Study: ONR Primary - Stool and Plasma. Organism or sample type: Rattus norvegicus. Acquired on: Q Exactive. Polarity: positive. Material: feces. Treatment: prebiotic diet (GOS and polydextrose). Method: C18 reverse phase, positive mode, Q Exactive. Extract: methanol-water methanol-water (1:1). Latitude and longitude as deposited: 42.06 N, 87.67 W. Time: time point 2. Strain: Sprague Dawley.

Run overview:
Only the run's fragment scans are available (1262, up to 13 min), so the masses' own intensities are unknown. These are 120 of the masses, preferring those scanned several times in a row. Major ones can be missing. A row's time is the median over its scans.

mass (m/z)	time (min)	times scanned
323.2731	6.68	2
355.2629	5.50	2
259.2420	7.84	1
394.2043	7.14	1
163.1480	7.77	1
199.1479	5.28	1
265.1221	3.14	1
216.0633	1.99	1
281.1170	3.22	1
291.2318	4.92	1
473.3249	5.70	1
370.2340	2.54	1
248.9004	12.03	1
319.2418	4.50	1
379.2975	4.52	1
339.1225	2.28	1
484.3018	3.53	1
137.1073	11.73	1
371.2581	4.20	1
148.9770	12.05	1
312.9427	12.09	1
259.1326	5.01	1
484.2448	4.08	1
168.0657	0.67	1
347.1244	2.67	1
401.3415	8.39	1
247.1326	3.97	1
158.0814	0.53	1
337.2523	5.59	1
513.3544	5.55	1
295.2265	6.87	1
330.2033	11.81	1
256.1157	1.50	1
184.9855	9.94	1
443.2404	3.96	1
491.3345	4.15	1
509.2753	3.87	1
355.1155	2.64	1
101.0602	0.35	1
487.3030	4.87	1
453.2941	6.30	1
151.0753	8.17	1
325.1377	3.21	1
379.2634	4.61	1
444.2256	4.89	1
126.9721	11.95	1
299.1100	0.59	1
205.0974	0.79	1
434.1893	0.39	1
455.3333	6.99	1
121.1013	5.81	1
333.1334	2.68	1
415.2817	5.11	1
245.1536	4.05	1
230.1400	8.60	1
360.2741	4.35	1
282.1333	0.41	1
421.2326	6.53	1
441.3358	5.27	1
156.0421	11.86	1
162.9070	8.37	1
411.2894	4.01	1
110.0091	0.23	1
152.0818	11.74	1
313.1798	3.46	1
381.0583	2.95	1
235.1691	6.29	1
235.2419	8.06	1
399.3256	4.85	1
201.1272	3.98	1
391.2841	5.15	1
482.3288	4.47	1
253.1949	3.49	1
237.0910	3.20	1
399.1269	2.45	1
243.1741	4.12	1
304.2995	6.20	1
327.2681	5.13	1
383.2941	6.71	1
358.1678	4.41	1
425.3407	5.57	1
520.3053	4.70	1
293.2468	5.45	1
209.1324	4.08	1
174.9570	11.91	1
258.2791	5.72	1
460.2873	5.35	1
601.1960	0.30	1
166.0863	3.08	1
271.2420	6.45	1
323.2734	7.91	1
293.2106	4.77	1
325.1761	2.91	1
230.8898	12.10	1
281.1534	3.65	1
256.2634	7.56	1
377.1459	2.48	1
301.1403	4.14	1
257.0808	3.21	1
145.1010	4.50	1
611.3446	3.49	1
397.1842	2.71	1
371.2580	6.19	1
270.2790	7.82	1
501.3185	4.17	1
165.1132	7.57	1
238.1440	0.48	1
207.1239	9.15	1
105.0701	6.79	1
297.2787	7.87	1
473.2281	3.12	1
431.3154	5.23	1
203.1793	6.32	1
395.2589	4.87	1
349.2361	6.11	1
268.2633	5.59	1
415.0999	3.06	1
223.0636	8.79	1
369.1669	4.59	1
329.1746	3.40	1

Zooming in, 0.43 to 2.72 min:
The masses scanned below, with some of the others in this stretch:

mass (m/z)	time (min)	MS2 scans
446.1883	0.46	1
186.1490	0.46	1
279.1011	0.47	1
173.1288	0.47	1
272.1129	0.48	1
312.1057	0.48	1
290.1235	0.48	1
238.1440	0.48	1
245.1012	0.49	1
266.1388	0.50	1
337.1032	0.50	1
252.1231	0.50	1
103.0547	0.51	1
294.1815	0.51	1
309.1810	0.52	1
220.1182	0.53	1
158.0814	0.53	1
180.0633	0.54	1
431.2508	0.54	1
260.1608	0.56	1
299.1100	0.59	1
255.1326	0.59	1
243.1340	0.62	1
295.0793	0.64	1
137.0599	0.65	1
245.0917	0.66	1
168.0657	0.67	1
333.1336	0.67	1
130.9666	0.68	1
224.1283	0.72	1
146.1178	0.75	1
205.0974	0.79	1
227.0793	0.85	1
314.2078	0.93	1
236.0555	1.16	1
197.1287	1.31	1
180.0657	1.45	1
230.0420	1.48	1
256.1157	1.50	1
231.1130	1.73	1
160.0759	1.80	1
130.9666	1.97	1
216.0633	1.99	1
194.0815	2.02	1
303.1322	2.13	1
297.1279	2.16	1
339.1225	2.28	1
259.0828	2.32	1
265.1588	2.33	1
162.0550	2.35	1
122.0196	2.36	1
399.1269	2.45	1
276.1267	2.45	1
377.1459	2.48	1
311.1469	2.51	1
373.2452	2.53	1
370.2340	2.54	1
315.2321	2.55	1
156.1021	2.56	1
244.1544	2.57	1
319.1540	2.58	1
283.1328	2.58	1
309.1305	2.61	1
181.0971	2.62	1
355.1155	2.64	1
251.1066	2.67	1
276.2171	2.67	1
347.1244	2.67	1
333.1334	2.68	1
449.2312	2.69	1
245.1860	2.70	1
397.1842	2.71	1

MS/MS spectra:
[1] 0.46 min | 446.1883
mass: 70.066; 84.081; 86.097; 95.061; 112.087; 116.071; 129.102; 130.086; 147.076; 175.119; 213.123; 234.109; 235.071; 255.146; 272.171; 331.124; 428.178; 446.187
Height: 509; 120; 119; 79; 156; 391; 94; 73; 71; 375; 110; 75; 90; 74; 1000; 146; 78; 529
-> C17H28N5O9+; most likely C17H27N5O9 as [M+H]+. No structure assigned. (p = 0.93).
Peak formulas, by exact mass: 70.066 = C4H8N+ | 84.081 = C5H10N+ | 86.097 = C5H12N+ | 95.061 = C5H7N2+ | 112.087 = C5H10N3+ | 116.071 = C5H10NO2+ | 129.102 = C6H13N2O+ | 130.086 = C6H12NO2+ | 147.076 = C5H11N2O3+ | 175.119 = C6H15N4O2+ | 213.123 = C8H15N5O2+• | 234.109 = C8H16N3O5+ | 235.071 = C11H11N2O4+ | 255.146 = C11H19N4O3+ | 272.171 = C11H22N5O3+ | 331.124 = C12H19N4O7+ | 428.178 = C17H26N5O8+ | 446.187 = C17H28N5O9+ precursor

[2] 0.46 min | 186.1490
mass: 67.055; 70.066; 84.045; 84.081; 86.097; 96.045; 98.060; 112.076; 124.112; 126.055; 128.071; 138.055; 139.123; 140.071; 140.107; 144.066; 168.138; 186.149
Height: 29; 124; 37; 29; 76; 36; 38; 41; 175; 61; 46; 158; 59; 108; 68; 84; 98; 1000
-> C10H20NO2+; most likely C10H19NO2 as [M+H]+. No structure assigned. (p = 0.95).
Peak formulas, by exact mass: 67.055 = C5H7+ | 70.066 = C4H8N+ | 84.045 = C4H6NO+ | 84.081 = C5H10N+ | 86.097 = C5H12N+ | 96.045 = C5H6NO+ | 98.060 = C5H8NO+ | 112.076 = C6H10NO+ | 124.112 = C8H14N+ | 128.071 = C6H10NO2+ | 140.107 = C8H14NO+ | 168.138 = C10H18NO+ | 186.149 = C10H20NO2+ precursor

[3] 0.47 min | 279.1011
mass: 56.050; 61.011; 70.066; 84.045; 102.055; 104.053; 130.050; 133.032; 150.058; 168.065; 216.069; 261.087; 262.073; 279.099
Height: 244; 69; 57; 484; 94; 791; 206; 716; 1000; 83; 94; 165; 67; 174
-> [M+H]+, C10H18N2O5S, CSCCC(N=C(O)CCC(N)C(=O)O)C(=O)O, gamma-Glutamylmethionine [level 2].
Peak formulas, by exact mass: 56.050 = C3H6N+ | 61.011 = C2H5S+ | 84.045 = C4H6NO+ | 102.055 = C4H8NO2+ from *CCC(N)C(=O)O | 104.053 = C4H10NS+ | 130.050 = C5H8NO3+ | 133.032 = C5H9O2S+ from *C(CCSC)C(=O)O | 150.058 = C5H12NO2S+ | 168.065 = C8H10NO3+ | 216.069 = C9H14NO3S+ | 279.099 = C10H19N2O5S+ precursor

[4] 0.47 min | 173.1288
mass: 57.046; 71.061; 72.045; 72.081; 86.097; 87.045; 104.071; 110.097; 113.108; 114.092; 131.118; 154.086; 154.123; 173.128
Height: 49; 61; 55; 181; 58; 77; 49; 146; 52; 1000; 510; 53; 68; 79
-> N-(4-acetamidobutyl)acetamide, C8H16N2O2, [M+H]+, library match (level 2). SMILES CC(=O)NCCCCNC(C)=O.
Peak formulas, by exact mass: 57.046 = C2H5N2+ | 71.061 = C3H7N2+ | 72.045 = C3H6NO+ | 72.081 = C4H10N+ | 86.097 = C5H12N+ | 87.045 = C4H7O2+ | 104.071 = C4H10NO2+ | 110.097 = C7H12N+ | 113.108 = C6H13N2+ | 114.092 = C6H12NO+ from *CCCCNC(C)=O | 131.118 = C6H15N2O+ | 173.128 = C8H17N2O2+ precursor

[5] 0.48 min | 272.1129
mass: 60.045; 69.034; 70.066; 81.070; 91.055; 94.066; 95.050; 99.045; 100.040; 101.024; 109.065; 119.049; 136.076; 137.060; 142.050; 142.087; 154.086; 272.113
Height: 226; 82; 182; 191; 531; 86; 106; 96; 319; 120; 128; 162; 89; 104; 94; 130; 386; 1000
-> Ion formula probably C12H18NO6+. (p = 0.53).
Peak formulas, by exact mass: 60.045 = C2H6NO+ | 69.034 = C4H5O+ | 70.066 = C4H8N+ | 81.070 = C6H9+ | 91.055 = C7H7+ | 94.066 = C6H8N+ | 95.050 = C6H7O+ | 99.045 = C5H7O2+ | 100.040 = C4H6NO2+ | 101.024 = C4H5O3+ | 109.065 = C7H9O+ | 119.049 = C8H7O+ | 136.076 = C8H10NO+ | 137.060 = C8H9O2+ | 142.050 = C6H8NO3+ | 142.087 = C7H12NO2+ | 154.086 = C8H12NO2+ | 272.113 = C12H18NO6+ precursor

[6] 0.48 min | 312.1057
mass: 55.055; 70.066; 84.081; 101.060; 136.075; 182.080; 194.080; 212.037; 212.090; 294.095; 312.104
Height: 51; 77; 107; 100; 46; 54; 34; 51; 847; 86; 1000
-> Neutral losses: H2O to 294.095. Ranked ion formulas (unconfirmed): C12H19NNaO7+ 0.61. If right, neutral C12H19NO7, [M+Na]+. Assuming C12H19NNaO7+: assigned ions: 294.095 C12H17NNaO6+, 212.090 C8H15NNaO4+, 194.080 C8H13NNaO3+, 182.080 C9H12NO3+, 136.075 C8H10NO+, 101.060 C5H9O2+, 84.081 C5H10N+, 70.066 C4H8N+, 55.055 C4H7+. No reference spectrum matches.

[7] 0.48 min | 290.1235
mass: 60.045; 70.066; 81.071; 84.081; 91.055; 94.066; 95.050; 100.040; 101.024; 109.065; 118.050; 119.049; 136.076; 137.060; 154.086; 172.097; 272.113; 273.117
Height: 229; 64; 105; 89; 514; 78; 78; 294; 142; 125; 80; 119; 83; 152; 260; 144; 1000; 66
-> C12H20NO7+; most likely C12H19NO7 as [M+H]+. No structure assigned. (p = 0.98).
Peak formulas, by exact mass: 60.045 = C2H6NO+ | 70.066 = C4H8N+ | 81.071 = C6H9+ | 84.081 = C5H10N+ | 91.055 = C7H7+ | 94.066 = C6H8N+ | 95.050 = C6H7O+ | 100.040 = C4H6NO2+ | 101.024 = C4H5O3+ | 109.065 = C7H9O+ | 118.050 = C4H8NO3+ | 119.049 = C8H7O+ | 136.076 = C8H10NO+ | 137.060 = C8H9O2+ | 154.086 = C8H12NO2+ | 172.097 = C8H14NO3+ | 272.113 = C12H18NO6+

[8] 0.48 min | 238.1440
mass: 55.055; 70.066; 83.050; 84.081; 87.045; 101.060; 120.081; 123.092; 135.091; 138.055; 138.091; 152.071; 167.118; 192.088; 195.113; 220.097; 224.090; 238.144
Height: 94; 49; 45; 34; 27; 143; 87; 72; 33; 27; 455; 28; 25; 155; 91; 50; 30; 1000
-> The ion is C13H20NO3+. (p = 0.99).
Peak formulas, by exact mass: 55.055 = C4H7+ | 70.066 = C4H8N+ | 83.050 = C5H7O+ | 84.081 = C5H10N+ | 87.045 = C4H7O2+ | 101.060 = C5H9O2+ | 120.081 = C8H10N+ | 138.055 = C7H8NO2+ | 138.091 = C8H12NO+ | 152.071 = C8H10NO2+ | 238.144 = C13H20NO3+ precursor
Candidates for C13H19NO3 [M+H]+, with the chance of each: 7-Angelylretronecine, CC=C(C)C(=O)OC1CCN2CC=C(CO)C12 38% | CC=C(C)C(=O)OCC1=CCN2CCC(O)C12 7% | CC=C(C)C(=O)OCC1=CCN2CC(O)CC12 6% | CC=C(C)C(=O)OC1CC2C(CO)=CCN2C1 5% | not listed 44%

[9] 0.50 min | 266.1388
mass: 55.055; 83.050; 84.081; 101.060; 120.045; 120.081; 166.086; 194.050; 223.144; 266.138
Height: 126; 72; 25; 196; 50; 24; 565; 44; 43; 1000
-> The ion is C14H20NO4+. (p = 0.99).
Peak formulas, by exact mass: 55.055 = C4H7+ | 83.050 = C5H7O+ | 84.081 = C5H10N+ | 101.060 = C5H9O2+ | 120.045 = C7H6NO+ | 120.081 = C8H10N+ | 166.086 = C9H12NO2+ | 266.138 = C14H20NO4+ precursor

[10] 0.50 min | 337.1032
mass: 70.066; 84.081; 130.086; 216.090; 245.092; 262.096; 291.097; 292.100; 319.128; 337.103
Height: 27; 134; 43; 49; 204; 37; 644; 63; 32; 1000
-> Ion formula probably C15H17N2O7+. (p = 0.66).
Peak formulas, by exact mass: 70.066 = C4H8N+ | 84.081 = C5H10N+ | 130.086 = C6H12NO2+ | 245.092 = C13H13N2O3+ | 291.097 = C14H15N2O5+ | 337.103 = C15H17N2O7+ precursor

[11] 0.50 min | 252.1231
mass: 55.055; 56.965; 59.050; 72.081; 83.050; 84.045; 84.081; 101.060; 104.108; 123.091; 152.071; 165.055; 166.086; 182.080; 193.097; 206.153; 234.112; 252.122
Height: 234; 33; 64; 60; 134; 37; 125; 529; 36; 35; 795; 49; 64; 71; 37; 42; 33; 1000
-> The ion is C13H18NO4+. (p = 0.99).
Peak formulas, by exact mass: 55.055 = C4H7+ | 59.050 = C3H7O+ | 72.081 = C4H10N+ | 83.050 = C5H7O+ | 84.045 = C4H6NO+ | 84.081 = C5H10N+ | 101.060 = C5H9O2+ | 104.108 = C5H14NO+ | 152.071 = C8H10NO2+ | 165.055 = C9H9O3+ | 166.086 = C9H12NO2+ | 234.112 = C13H16NO3+ | 252.122 = C13H18NO4+ precursor

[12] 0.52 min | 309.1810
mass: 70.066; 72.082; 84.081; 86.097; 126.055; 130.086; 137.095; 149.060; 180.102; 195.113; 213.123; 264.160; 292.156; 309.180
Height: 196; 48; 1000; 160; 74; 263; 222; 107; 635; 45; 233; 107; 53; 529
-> Ion formula probably C16H25N2O4+. (p = 0.68).
Peak formulas, by exact mass: 70.066 = C4H8N+ | 72.082 = C4H10N+ | 84.081 = C5H10N+ | 86.097 = C5H12N+ | 126.055 = C6H8NO2+ | 130.086 = C6H12NO2+ | 149.060 = C9H9O2+ | 180.102 = C10H14NO2+ | 195.113 = C10H15N2O2+ | 213.123 = C10H17N2O3+ | 264.160 = C15H22NO3+ | 309.180 = C16H25N2O4+ precursor

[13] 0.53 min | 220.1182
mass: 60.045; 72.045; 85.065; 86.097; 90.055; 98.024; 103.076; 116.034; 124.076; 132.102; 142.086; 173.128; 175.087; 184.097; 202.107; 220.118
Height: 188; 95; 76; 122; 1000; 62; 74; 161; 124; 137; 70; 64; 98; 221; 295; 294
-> [M+H]+ of pantothenic acid (C9H17NO5); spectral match. C(=O)(O)CCNC(=O)C(O)C(C)(C)CO.
Peak formulas, by exact mass: 72.045 = C3H6NO+ | 85.065 = C5H9O+ | 86.097 = C5H12N+ | 90.055 = C3H8NO2+ | 98.024 = C4H4NO2+ | 103.076 = C5H11O2+ from *C(O)C(C)(C)CO | 116.034 = C4H6NO3+ from *C(=O)NCCC(=O)O | 124.076 = C7H10NO+ | 142.086 = C7H12NO2+ | 184.097 = C9H14NO3+ | 202.107 = C9H16NO4+ | 220.118 = C9H18NO5+ precursor

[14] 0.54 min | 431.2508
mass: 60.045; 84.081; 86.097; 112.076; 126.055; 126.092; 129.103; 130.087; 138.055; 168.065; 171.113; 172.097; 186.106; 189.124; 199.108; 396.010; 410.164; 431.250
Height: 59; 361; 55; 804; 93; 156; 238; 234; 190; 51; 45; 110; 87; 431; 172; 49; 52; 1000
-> Low-mass fragments fit 138.055 C7H8NO2+, 130.087 C6H12NO2+, 129.103 C6H13N2O+, 126.092 C7H12NO+, 126.055 C6H8NO2+, 112.076 C6H10NO+, 86.097 C5H12N+, 84.081 C5H10N+. Possible markers: 84.081 (lysine or pipecolate immonium). Formula: undetermined. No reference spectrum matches.

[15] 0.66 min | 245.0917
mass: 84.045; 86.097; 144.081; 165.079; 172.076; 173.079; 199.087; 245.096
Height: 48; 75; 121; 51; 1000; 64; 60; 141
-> C13H13N2O3+; most likely C13H12N2O3 as [M+H]+. No structure assigned. (p = 0.96).
Peak formulas, by exact mass: 84.045 = C4H6NO+ | 144.081 = C10H10N+ | 172.076 = C11H10NO+ | 199.087 = C12H11N2O+
Candidates for C13H12N2O3 [M+H]+, with the chance of each: O=Cn1c2c(c3ccccc31)CC(C(=O)O)NC2 24% | O=C1Cc2[nH]c3ccccc3c2CC(C(=O)O)N1 6% | O=CC1NC(C(=O)O)Cc2c1[nH]c1ccccc21 (in silico) 5% | O=C1C=C2C=CC=C3NC=C(CC(C(=O)O)N1)C23 4% | not listed 61%

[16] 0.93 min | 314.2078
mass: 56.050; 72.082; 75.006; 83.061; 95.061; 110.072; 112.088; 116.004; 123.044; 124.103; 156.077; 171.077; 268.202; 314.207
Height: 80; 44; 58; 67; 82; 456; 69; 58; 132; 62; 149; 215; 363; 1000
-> The ion is C15H28N3O4+. (p = 0.99).
Peak formulas, by exact mass: 56.050 = C3H6N+ | 72.082 = C4H10N+ | 83.061 = C4H7N2+ | 95.061 = C5H7N2+ | 110.072 = C5H8N3+ | 112.088 = C5H10N3+ | 123.044 = C7H7O2+ | 156.077 = C6H10N3O2+ | 171.077 = C7H11N2O3+ | 268.202 = C14H26N3O2+ | 314.207 = C15H28N3O4+ precursor

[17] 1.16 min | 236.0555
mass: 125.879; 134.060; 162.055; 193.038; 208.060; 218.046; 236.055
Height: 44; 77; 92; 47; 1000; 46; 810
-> C11H10NO5+; most likely C11H9NO5 as [M+H]+. No structure assigned. (p = 0.97).
Peak formulas, by exact mass: 134.060 = C8H8NO+ | 162.055 = C9H8NO2+ | 208.060 = C10H10NO4+ | 218.046 = C11H8NO4+ | 236.055 = C11H10NO5+ precursor

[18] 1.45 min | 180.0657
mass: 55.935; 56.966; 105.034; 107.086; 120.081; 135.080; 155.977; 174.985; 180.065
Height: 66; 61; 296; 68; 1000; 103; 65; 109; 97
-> Ion formula probably C9H10NO3+. This ion alone may not settle the call. (p = 0.83).
Peak formulas, by exact mass: 105.034 = C7H5O+ | 180.065 = C9H10NO3+ precursor

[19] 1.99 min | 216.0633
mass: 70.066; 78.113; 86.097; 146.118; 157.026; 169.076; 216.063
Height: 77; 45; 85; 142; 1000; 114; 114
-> The ion is C10H11NNaO3+. This ion alone may not settle the call. (p = 0.93).
Peak formulas, by exact mass: 70.066 = C4H8N+ | 157.026 = C8H6NaO2+ | 216.063 = C10H11NNaO3+ precursor

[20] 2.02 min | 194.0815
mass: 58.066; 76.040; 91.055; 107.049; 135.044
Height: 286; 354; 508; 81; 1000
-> [M+H]+ of C10H11NO3, probably Phenylacetylglycine, O=C(O)CNC(=O)Cc1ccccc1. (p = 0.89). Class: Carboxylic acids and derivatives.
Peak formulas, by exact mass: 58.066 = C3H8N+ | 76.040 = C2H6NO2+ | 91.055 = C7H7+ benzyl/tropylium | 107.049 = C7H7O+ | 135.044 = C8H7O2+
Candidates for C10H11NO3 [M+H]+, with the chance of each: Phenylacetylglycine, O=C(O)CNC(=O)Cc1ccccc1 89% | not listed 11%

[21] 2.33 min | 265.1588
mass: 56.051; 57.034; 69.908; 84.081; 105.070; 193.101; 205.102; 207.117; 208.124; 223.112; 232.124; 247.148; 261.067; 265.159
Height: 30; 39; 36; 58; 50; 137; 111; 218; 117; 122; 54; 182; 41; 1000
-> Precursor ion composition C19H21O+; no structure assigned.
Peak formulas, by exact mass: 57.034 = C3H5O+ | 105.070 = C8H9+ | 193.101 = C15H13+ | 205.102 = C16H13+ | 207.117 = C16H15+ | 223.112 = C16H15O+ | 232.124 = C18H16+• | 247.148 = C19H19+ | 265.159 = C19H21O+ precursor

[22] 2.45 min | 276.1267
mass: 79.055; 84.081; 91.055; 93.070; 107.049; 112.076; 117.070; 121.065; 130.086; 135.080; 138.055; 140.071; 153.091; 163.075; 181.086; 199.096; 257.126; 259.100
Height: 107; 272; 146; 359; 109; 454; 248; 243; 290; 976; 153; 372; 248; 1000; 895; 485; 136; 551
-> The ion is C12H22NO4S+. (p = 0.99).
Peak formulas, by exact mass: 79.055 = C6H7+ | 91.055 = C7H7+ | 93.070 = C7H9+ | 107.049 = C7H7O+ | 117.070 = C9H9+ | 121.065 = C8H9O+ | 135.080 = C9H11O+ | 153.091 = C9H13O2+ | 163.075 = C10H11O2+ | 181.086 = C10H13O3+ | 199.096 = C10H15O4+ | 259.100 = C12H19O4S+

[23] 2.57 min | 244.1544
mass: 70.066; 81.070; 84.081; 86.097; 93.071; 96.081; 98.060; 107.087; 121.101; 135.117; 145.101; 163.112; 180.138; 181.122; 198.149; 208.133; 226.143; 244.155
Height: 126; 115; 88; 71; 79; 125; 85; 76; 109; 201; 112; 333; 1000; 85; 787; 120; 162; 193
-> The ion is C12H22NO4+. (p = 1.00).
Peak formulas, by exact mass: 70.066 = C4H8N+ | 81.070 = C6H9+ | 84.081 = C5H10N+ | 86.097 = C5H12N+ | 93.071 = C7H9+ | 96.081 = C6H10N+ | 98.060 = C5H8NO+ | 121.101 = C9H13+ | 135.117 = C10H15+ | 145.101 = C11H13+ | 163.112 = C11H15O+ | 180.138 = C11H18NO+ | 181.122 = C11H17O2+ | 198.149 = C11H20NO2+ | 208.133 = C12H18NO2+ | 226.143 = C12H20NO3+ | 244.155 = C12H22NO4+ precursor

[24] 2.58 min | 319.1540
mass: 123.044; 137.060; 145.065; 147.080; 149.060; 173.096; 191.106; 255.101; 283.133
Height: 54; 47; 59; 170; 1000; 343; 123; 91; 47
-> Ion formula probably C18H23O5+. (p = 0.70).
Peak formulas, by exact mass: 123.044 = C7H7O2+ | 137.060 = C8H9O2+ | 145.065 = C10H9O+ | 147.080 = C10H11O+ | 149.060 = C9H9O2+ | 173.096 = C12H13O+ | 191.106 = C12H15O2+ | 283.133 = C18H19O3+

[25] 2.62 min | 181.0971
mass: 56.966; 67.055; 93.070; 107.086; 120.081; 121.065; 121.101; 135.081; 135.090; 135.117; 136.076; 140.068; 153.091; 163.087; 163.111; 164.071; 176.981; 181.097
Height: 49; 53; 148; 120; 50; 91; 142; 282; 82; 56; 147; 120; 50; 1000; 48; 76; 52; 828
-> The ion is C9H13N2O2+. (p = 1.00).
Peak formulas, by exact mass: 67.055 = C5H7+ | 93.070 = C7H9+ | 107.086 = C8H11+ | 120.081 = C8H10N+ | 121.065 = C8H9O+ | 136.076 = C8H10NO+ | 163.087 = C9H11N2O+ | 164.071 = C9H10NO2+ | 181.097 = C9H13N2O2+ precursor

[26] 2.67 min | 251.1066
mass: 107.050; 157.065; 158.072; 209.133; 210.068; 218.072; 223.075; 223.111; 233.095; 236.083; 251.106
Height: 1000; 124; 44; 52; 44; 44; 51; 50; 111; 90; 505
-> The ion is C17H15O2+. (p = 0.99).
Peak formulas, by exact mass: 107.050 = C7H7O+ | 157.065 = C11H9O+ | 223.075 = C15H11O2+ | 251.106 = C17H15O2+ precursor

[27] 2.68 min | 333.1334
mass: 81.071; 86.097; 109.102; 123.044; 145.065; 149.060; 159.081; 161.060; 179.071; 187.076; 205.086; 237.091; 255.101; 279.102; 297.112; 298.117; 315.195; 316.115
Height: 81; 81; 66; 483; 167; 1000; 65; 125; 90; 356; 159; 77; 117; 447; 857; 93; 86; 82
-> The ion is C18H21O6+. (p = 1.00).
Peak formulas, by exact mass: 81.071 = C6H9+ | 109.102 = C8H13+ | 123.044 = C7H7O2+ | 145.065 = C10H9O+ | 149.060 = C9H9O2+ | 159.081 = C11H11O+ | 161.060 = C10H9O2+ | 179.071 = C10H11O3+ | 187.076 = C12H11O2+ | 205.086 = C12H13O3+ | 237.091 = C16H13O2+ | 279.102 = C18H15O3+ | 297.112 = C18H17O4+

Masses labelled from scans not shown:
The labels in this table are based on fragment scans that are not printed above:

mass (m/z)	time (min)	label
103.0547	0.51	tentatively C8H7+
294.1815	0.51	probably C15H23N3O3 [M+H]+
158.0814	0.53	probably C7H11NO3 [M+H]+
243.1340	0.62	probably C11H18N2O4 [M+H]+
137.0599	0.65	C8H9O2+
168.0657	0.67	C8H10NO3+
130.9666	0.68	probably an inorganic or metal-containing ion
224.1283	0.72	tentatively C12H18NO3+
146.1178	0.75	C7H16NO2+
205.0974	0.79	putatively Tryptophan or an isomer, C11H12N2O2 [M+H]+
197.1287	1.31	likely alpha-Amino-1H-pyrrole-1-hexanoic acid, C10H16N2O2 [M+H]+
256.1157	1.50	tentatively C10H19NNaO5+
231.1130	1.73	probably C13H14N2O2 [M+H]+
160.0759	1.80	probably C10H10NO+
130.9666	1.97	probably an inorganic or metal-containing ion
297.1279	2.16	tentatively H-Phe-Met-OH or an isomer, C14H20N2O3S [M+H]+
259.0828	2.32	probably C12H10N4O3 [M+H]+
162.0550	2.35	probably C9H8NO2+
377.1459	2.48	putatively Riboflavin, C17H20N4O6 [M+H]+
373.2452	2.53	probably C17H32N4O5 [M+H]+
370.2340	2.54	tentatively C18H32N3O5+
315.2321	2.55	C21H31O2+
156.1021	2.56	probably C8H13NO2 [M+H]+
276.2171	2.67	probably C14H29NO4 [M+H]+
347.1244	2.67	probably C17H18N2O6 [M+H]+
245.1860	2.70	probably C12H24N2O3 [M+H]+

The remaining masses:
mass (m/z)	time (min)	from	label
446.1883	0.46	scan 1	probably C17H27N5O9 [M+H]+
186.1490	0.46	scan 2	probably C10H19NO2 [M+H]+
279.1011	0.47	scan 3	putatively gamma-Glutamylmethionine, C10H18N2O5S [M+H]+
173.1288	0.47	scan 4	putatively N-(4-acetamidobutyl)acetamide, C8H16N2O2 [M+H]+
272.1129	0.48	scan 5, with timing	probably [M+H-H2O]+ of the molecule that gives 290.1235 (C12H19NO7)
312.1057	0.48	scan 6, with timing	probably [M+Na]+ of the molecule that gives 290.1235 (C12H19NO7)
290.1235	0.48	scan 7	probably C12H19NO7 [M+H]+
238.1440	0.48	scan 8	C13H20NO3+
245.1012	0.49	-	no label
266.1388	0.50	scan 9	C14H20NO4+
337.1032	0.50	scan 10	tentatively C15H17N2O7+
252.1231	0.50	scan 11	C13H18NO4+
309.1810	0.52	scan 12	tentatively C16H25N2O4+
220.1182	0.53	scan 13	putatively pantothenic acid, C9H17NO5 [M+H]+
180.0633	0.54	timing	probably [M+Na]+ of the molecule that gives 158.0814 (C7H11NO3)
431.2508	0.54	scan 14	no label
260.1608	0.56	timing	probably [M+NH4]+ of the molecule that gives 243.1340 (C11H18N2O4)
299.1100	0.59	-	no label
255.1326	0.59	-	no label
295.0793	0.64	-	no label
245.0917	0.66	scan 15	probably C13H12N2O3 [M+H]+
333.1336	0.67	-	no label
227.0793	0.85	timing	probably [M+Na]+ of the molecule that gives 205.0974 (putatively Tryptophan or an isomer)
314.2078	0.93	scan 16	C15H28N3O4+
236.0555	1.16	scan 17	probably C11H9NO5 [M+H]+
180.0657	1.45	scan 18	tentatively C9H10NO3+
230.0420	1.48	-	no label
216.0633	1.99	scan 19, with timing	probably [M+Na]+ of the molecule that gives 194.0815 (likely Phenylacetylglycine)
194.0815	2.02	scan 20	likely Phenylacetylglycine, C10H11NO3 [M+H]+
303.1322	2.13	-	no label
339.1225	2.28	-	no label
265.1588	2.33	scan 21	C19H21O+
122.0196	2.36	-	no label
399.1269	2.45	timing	probably [M+Na]+ of the molecule that gives 377.1459 (putatively Riboflavin)
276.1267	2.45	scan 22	C12H22NO4S+
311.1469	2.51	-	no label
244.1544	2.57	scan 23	C12H22NO4+
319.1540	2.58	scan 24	tentatively C18H23O5+
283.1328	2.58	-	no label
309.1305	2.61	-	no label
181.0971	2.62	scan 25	C9H13N2O2+
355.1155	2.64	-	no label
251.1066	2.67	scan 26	C17H15O2+
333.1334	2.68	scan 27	C18H21O6+
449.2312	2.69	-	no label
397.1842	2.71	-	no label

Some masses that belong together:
- At 0.48 min, 3 masses probably come from one molecule, C12H19NO7: 290.1235 [M+H]+, 312.1057 [M+Na]+ and 272.1129 [M+H-H2O]+.
- At 0.53 min, 2 masses probably come from one molecule, C7H11NO3: 158.0814 [M+H]+ and 180.0633 [M+Na]+.
- At 0.62 min, 2 masses probably come from one molecule, C11H18N2O4: 243.1340 [M+H]+ and 260.1608 [M+NH4]+.
- At 0.79 min, 2 masses probably come from one molecule, putatively Tryptophan or an isomer (C11H12N2O2): 205.0974 [M+H]+ and 227.0793 [M+Na]+.
- At 2.02 min, 2 masses probably come from one molecule, likely Phenylacetylglycine (C10H11NO3): 194.0815 [M+H]+ and 216.0633 [M+Na]+.
- At 2.48 min, 2 masses probably come from one molecule, putatively Riboflavin (C17H20N4O6): 377.1459 [M+H]+ and 399.1269 [M+Na]+.